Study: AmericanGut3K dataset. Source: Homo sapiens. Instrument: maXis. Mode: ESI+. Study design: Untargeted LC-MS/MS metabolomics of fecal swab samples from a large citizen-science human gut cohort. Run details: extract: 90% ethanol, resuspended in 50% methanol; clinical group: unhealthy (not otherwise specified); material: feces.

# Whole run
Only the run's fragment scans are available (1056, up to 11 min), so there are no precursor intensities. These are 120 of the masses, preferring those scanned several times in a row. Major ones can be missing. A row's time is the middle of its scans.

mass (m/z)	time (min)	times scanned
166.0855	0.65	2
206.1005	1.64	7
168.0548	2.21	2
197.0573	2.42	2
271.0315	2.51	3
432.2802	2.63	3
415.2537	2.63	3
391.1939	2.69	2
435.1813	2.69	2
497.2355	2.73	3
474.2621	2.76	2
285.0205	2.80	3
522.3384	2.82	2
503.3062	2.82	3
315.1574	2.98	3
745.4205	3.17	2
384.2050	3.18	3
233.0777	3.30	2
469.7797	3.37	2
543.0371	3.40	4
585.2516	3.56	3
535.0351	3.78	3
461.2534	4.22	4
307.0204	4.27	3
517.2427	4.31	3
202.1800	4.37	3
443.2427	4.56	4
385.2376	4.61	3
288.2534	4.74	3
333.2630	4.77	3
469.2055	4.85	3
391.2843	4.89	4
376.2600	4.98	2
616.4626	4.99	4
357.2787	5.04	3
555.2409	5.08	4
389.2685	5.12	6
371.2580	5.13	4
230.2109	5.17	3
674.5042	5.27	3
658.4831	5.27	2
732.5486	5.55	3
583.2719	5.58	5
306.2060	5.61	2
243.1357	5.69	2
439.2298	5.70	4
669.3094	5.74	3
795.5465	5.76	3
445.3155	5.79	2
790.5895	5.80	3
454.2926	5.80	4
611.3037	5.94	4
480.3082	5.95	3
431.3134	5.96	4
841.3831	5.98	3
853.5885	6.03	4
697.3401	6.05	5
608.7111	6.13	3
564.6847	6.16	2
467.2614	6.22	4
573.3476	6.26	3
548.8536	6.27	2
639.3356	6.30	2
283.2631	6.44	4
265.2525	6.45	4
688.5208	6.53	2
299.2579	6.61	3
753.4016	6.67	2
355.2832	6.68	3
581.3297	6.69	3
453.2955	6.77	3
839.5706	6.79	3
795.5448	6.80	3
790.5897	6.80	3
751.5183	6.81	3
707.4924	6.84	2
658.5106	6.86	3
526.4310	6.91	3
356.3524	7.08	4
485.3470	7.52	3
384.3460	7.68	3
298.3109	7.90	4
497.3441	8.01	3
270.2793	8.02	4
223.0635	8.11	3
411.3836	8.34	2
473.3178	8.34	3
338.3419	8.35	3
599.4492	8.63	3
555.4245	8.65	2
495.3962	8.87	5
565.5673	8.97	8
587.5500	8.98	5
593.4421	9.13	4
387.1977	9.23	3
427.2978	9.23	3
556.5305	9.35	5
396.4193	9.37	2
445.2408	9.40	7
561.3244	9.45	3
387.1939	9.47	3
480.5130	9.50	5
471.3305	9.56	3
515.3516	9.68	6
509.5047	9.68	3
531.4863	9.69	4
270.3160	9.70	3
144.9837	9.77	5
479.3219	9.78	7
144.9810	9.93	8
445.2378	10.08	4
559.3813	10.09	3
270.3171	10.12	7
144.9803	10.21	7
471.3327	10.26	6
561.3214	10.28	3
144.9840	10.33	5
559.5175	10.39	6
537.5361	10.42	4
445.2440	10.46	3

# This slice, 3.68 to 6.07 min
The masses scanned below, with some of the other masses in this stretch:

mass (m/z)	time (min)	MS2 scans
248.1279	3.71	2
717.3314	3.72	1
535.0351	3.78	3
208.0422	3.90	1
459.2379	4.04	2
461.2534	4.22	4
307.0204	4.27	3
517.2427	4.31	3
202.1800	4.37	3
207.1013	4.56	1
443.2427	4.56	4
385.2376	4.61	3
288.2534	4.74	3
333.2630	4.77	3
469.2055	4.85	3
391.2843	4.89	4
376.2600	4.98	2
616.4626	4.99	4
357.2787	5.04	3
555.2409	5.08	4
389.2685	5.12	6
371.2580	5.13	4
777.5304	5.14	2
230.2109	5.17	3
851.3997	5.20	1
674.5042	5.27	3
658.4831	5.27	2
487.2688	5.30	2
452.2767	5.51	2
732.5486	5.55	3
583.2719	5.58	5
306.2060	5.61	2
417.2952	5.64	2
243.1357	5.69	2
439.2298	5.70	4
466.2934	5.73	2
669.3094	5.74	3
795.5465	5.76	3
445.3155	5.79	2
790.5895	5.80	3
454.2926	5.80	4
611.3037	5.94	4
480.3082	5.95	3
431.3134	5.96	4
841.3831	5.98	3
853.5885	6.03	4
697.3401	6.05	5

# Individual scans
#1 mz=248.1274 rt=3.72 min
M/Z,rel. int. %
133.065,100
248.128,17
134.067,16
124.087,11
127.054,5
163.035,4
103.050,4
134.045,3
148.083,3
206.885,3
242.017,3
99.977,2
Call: Ion formula probably C14H18NO3+. (p = 0.82).
Peak formulas, by exact mass:
  m/z 127.054 C10H7+
  m/z 133.065 C9H9O+
  m/z 248.128 C14H18NO3+ precursor

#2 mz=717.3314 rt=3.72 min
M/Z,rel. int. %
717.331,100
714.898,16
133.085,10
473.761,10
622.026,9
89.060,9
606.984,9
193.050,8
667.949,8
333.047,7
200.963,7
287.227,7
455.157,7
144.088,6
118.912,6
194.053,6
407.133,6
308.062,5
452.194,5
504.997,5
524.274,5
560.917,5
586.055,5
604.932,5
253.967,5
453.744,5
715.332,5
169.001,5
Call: Ion formula probably C32H54NaO16+. This ion alone may not settle the call.

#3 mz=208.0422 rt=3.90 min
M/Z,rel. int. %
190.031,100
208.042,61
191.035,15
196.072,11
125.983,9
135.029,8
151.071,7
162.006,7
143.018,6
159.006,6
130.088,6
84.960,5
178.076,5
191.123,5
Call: Ion formula probably C10H10NO2S+. (p = 0.61).
Possible structures for C10H9NO2S [M+H]+ (probability):
  Cc1cc(C(=O)O)c(-n2cccc2)s1 0.20
  other 0.80
Peak formulas, by exact mass:
  m/z 190.031 C10H8NOS+ (loss of H2O)
  m/z 208.042 C10H10NO2S+ precursor

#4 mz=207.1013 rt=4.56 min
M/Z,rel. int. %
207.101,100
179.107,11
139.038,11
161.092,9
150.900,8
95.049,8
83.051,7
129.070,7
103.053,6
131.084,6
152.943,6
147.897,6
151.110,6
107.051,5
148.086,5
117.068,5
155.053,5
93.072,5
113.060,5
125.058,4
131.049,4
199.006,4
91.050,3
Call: Composition C12H15O3+; not identified further. A better scan would help confirm this.

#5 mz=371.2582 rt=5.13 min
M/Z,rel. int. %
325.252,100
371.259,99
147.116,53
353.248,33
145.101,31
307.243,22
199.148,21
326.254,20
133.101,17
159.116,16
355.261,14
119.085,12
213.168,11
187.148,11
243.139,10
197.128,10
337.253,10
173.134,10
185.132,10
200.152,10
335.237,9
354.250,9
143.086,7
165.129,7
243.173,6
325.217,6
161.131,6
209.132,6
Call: Composition C24H35O3+; not identified further. (p = 1.00). Likely class: Steroids and steroid derivatives.
Peak formulas, by exact mass:
  m/z 119.085 C9H11+
  m/z 133.101 C10H13+
  m/z 143.086 C11H11+
  m/z 145.101 C11H13+
  m/z 147.116 C11H15+
  m/z 159.116 C12H15+
  m/z 161.131 C12H17+
  m/z 185.132 C14H17+
  m/z 187.148 C14H19+
  m/z 199.148 C15H19+
  m/z 209.132 C16H17+
  m/z 243.173 C17H23O+
  m/z 325.217 C22H29O2+ (loss of C2H6O)
  m/z 325.252 C23H33O+ (loss of CH2O2)
  m/z 335.237 C24H31O+ (loss of 2 H2O)
  m/z 353.248 C24H33O2+ (loss of H2O)
  m/z 371.259 C24H35O3+ precursor

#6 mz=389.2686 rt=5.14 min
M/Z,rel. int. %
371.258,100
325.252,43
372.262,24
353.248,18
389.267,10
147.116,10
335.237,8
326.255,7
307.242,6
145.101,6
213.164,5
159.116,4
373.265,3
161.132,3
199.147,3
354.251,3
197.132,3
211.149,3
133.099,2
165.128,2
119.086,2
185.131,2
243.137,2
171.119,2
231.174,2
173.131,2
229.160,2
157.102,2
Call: Composition C24H37O4+; not identified further. (p = 1.00). Likely class: Steroids and steroid derivatives.
Peak formulas, by exact mass:
  m/z 145.101 C11H13+
  m/z 147.116 C11H15+
  m/z 213.164 C16H21+
  m/z 307.242 C23H31+
  m/z 325.252 C23H33O+ (loss of CH2O2 + H2O)
  m/z 335.237 C24H31O+ (loss of 3 H2O)
  m/z 353.248 C24H33O2+ (loss of 2 H2O)
  m/z 371.258 C24H35O3+ (loss of H2O)
  m/z 389.267 C24H37O4+ precursor

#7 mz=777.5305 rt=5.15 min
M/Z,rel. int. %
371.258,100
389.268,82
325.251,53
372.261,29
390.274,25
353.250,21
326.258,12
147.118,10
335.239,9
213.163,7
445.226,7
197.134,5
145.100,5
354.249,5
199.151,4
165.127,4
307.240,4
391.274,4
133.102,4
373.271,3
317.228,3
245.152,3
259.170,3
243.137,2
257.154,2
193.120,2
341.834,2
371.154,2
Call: Composition C48H73O8+; not identified further. (p = 1.00). Likely class: Steroids and steroid derivatives.
Peak formulas, by exact mass:
  m/z 145.100 C11H13+
  m/z 213.163 C16H21+
  m/z 325.251 C23H33O+
  m/z 371.258 C24H35O3+
  m/z 389.268 C24H37O4+

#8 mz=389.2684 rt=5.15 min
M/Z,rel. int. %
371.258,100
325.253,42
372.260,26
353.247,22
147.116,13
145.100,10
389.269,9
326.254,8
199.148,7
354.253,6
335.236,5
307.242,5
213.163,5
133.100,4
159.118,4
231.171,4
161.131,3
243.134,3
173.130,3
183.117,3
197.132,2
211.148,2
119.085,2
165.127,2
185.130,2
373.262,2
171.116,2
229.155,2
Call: Composition C24H37O4+; not identified further. (p = 1.00).
Peak formulas, by exact mass:
  m/z 145.100 C11H13+
  m/z 147.116 C11H15+
  m/z 199.148 C15H19+
  m/z 213.163 C16H21+
  m/z 307.242 C23H31+
  m/z 325.253 C23H33O+ (loss of CH2O2 + H2O)
  m/z 335.236 C24H31O+ (loss of 3 H2O)
  m/z 353.247 C24H33O2+ (loss of 2 H2O)
  m/z 371.258 C24H35O3+ (loss of H2O)
  m/z 389.269 C24H37O4+ precursor

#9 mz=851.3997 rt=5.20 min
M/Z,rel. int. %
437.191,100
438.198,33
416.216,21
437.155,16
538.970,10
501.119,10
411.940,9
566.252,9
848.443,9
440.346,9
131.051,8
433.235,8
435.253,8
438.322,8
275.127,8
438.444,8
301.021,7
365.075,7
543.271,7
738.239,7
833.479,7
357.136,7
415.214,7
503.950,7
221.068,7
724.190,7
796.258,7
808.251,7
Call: Ion formula probably C48H60NaO12+. A better scan would help confirm this. (p = 0.77).
Peak formulas, by exact mass:
  m/z 275.127 C16H19O4+
  m/z 501.119 C28H21O9+

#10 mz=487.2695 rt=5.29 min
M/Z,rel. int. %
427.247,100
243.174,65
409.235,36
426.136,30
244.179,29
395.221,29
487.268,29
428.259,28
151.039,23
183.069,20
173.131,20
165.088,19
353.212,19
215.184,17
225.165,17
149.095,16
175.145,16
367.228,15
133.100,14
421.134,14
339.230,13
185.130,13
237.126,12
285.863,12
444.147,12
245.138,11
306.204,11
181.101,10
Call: Composition C28H39O7+; not identified further. (p = 0.93).
Peak formulas, by exact mass:
  m/z 149.095 C10H13O+
  m/z 151.039 C8H7O3+
  m/z 181.101 C14H13+
  m/z 237.126 C17H17O+
  m/z 243.174 C17H23O+
  m/z 245.138 C12H21O5+
  m/z 339.230 C23H31O2+
  m/z 353.212 C23H29O3+
  m/z 367.228 C24H31O3+
  m/z 395.221 C25H31O4+ (loss of C3H8O3)
  m/z 409.235 C26H33O4+ (loss of C2H6O3)
  m/z 427.247 C26H35O5+ (loss of C2H4O2)
  m/z 487.268 C28H39O7+ precursor

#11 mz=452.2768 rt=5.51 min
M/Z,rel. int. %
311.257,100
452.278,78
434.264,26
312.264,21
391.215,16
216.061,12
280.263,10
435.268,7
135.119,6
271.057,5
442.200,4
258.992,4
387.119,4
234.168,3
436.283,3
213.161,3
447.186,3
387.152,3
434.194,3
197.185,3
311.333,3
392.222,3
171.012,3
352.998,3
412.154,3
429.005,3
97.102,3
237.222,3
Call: LPE 16:1, C21H42NO7P, [M+H]+; lysophosphatidylethanolamine by its class-specific fragments.
Peak formulas, by exact mass:
  m/z 280.263 C18H34NO+
  m/z 311.257 C19H35O3+
  m/z 434.264 C21H41NO6P+ (loss of H2O)
  m/z 452.278 C21H43NO7P+ precursor

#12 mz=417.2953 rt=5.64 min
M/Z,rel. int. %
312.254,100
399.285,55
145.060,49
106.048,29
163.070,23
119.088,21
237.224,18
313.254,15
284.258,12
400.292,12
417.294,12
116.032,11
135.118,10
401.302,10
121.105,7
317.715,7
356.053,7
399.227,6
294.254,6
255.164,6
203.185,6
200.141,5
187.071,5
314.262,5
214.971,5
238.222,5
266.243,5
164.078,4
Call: Ion C21H41N2O6+, likely [M+H]+ of C21H40N2O6; structure open. (p = 0.94). Likely class: Carboxylic acids and derivatives.
Possible structures for C21H40N2O6 [M+H]+ (probability):
  CCCCCCCCCCCCCC(O)CC(=O)NCC(=O)NC(CO)C(=O)O (in silico) 0.20
  CC(C)CCCCCCCCCCC(O)CC(=O)NCC(=O)NC(CO)C(=O)O (in silico) 0.04
  other 0.76
Peak formulas, by exact mass:
  m/z 145.060 C5H9N2O3+
  m/z 163.070 C5H11N2O4+
  m/z 187.071 C7H11N2O4+
  m/z 284.258 C17H34NO2+
  m/z 312.254 C18H34NO3+
  m/z 399.285 C21H39N2O5+ (loss of H2O)
  m/z 417.294 C21H41N2O6+ precursor

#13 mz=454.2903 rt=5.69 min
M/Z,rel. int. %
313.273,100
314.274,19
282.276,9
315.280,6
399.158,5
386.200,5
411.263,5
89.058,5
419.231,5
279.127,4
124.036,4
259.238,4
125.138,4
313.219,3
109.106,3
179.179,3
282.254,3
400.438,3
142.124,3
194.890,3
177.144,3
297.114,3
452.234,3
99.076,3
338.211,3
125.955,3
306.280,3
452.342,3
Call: Fragments are those of a lysophosphatidylethanolamine. Mass fits LPE 16:0, C21H44NO7P, as [M+H]+.
Peak formulas, by exact mass:
  m/z 313.273 C19H37O3+

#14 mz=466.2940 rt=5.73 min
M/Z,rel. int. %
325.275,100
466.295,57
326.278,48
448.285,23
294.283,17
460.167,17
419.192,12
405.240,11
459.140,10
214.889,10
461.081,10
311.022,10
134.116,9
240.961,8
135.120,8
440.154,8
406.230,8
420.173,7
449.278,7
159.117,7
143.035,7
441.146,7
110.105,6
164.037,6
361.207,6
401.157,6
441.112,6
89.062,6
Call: Lipid: LPE 17:1 (C22H44NO7P, [M+H]+).
Peak formulas, by exact mass:
  m/z 143.035 C6H7O4+
  m/z 159.117 C12H15+
  m/z 325.275 C20H37O3+
  m/z 405.240 C20H38O6P+ (loss of C2H7NO)
  m/z 466.295 C22H45NO7P+ precursor

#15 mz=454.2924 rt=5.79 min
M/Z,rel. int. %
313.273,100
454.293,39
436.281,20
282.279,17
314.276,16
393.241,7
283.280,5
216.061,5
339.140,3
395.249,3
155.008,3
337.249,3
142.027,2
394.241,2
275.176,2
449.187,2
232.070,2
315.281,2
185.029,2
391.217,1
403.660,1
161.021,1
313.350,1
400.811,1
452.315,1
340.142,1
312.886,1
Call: LPE 16:0, C21H44NO7P, [M+H]+; lysophosphatidylethanolamine by its class-specific fragments.
Peak formulas, by exact mass:
  m/z 282.279 C18H36NO+
  m/z 313.273 C19H37O3+
  m/z 393.241 C19H38O6P+ (loss of C2H7NO)
  m/z 436.281 C21H43NO6P+ (loss of H2O)
  m/z 454.293 C21H45NO7P+ precursor

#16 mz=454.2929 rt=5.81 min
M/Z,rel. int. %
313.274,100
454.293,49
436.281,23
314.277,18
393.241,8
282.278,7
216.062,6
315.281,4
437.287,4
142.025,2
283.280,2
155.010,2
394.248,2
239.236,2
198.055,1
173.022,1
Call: Fragments are those of a lysophosphatidylethanolamine. Mass fits LPE 16:0, C21H44NO7P, as [M+H]+.
Peak formulas, by exact mass:
  m/z 216.062 C5H15NO6P+
  m/z 282.278 C18H36NO+
  m/z 313.274 C19H37O3+
  m/z 393.241 C19H38O6P+ (loss of C2H7NO)
  m/z 436.281 C21H43NO6P+ (loss of H2O)
  m/z 454.293 C21H45NO7P+ precursor

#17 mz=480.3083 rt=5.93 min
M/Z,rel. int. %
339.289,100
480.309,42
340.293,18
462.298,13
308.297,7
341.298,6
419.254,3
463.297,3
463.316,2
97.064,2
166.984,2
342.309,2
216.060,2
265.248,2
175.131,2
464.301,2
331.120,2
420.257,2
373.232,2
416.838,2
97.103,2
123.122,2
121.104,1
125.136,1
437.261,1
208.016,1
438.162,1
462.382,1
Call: Fragments are those of a lysophosphatidylethanolamine. Mass fits LPE 18:1, C23H46NO7P, as [M+H]+. The chain is known only by its carbons and double bonds.
Peak formulas, by exact mass:
  m/z 339.289 C21H39O3+
  m/z 462.298 C23H45NO6P+ (loss of H2O)
  m/z 480.309 C23H47NO7P+ precursor

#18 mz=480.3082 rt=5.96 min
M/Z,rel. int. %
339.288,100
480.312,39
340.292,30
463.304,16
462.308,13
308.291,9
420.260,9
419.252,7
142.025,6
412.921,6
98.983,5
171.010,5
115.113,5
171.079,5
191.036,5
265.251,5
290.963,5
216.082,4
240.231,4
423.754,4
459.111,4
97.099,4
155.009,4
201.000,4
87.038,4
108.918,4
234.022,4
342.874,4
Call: Lipid: LPE 18:1 (C23H46NO7P, [M+H]+).
Peak formulas, by exact mass:
  m/z 98.983 H4O4P+
  m/z 142.025 C2H9NO4P+
  m/z 171.079 C12H11O+
  m/z 240.231 C15H30NO+
  m/z 265.251 C18H33O+
  m/z 339.288 C21H39O3+
  m/z 419.252 C21H40O6P+ (loss of C2H7NO)
  m/z 480.312 C23H47NO7P+ precursor

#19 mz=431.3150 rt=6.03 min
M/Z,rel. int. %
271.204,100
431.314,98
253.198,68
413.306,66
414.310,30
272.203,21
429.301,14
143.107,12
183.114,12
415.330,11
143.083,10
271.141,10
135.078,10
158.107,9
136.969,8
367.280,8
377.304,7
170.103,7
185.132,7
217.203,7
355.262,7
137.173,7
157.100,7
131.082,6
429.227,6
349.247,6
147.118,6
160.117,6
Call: Composition C27H43O4+; not identified further. (p = 0.98).
Peak formulas, by exact mass:
  m/z 143.107 C8H15O2+
  m/z 157.100 C12H13+
  m/z 185.132 C14H17+
  m/z 271.204 C19H27O+
  m/z 355.262 C24H35O2+ (loss of C3H8O2)
  m/z 377.304 C24H41O3+ (loss of C3H2O)
  m/z 413.306 C27H41O3+ (loss of H2O)
  m/z 431.314 C27H43O4+ precursor

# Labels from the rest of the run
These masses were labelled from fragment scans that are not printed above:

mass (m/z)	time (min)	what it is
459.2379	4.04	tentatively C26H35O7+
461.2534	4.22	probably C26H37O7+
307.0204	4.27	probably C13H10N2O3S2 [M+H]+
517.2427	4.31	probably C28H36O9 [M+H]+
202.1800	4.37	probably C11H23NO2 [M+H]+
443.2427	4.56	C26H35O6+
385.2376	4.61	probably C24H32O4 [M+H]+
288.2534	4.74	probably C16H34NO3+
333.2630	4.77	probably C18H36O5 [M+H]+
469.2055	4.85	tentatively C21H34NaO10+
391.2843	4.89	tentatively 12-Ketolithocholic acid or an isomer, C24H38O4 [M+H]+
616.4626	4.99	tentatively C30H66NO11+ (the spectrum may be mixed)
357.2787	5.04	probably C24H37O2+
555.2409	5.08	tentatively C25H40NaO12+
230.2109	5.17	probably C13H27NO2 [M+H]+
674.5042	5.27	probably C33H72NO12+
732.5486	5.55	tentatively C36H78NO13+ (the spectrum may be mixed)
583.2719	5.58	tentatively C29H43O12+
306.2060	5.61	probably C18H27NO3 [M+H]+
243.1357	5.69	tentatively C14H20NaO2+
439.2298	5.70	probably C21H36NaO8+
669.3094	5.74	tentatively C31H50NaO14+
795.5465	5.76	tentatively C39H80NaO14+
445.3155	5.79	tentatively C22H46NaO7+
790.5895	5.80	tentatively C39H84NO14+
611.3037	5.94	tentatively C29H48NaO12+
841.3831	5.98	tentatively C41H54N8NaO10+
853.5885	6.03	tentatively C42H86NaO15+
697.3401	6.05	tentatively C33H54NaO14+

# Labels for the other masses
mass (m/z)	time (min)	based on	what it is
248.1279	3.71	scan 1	tentatively C14H18NO3+
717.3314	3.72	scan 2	tentatively C32H54NaO16+, in a PEG-type series, so probably a contaminant
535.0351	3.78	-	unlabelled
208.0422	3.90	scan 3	tentatively C10H10NO2S+
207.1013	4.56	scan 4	probably C12H15O3+
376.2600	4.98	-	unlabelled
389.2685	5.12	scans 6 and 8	C24H37O4+
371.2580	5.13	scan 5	C24H35O3+
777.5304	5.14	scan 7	C48H73O8+
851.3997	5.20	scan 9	tentatively C48H60NaO12+
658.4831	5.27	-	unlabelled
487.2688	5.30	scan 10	C28H39O7+
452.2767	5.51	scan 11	LPE 16:1, C21H42NO7P [M+H]+
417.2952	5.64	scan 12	probably C21H40N2O6 [M+H]+
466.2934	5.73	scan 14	LPE 17:1, C22H44NO7P [M+H]+
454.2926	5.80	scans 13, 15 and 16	LPE 16:0, C21H44NO7P [M+H]+
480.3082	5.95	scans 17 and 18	LPE 18:1, C23H46NO7P [M+H]+
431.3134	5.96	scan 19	C27H43O4+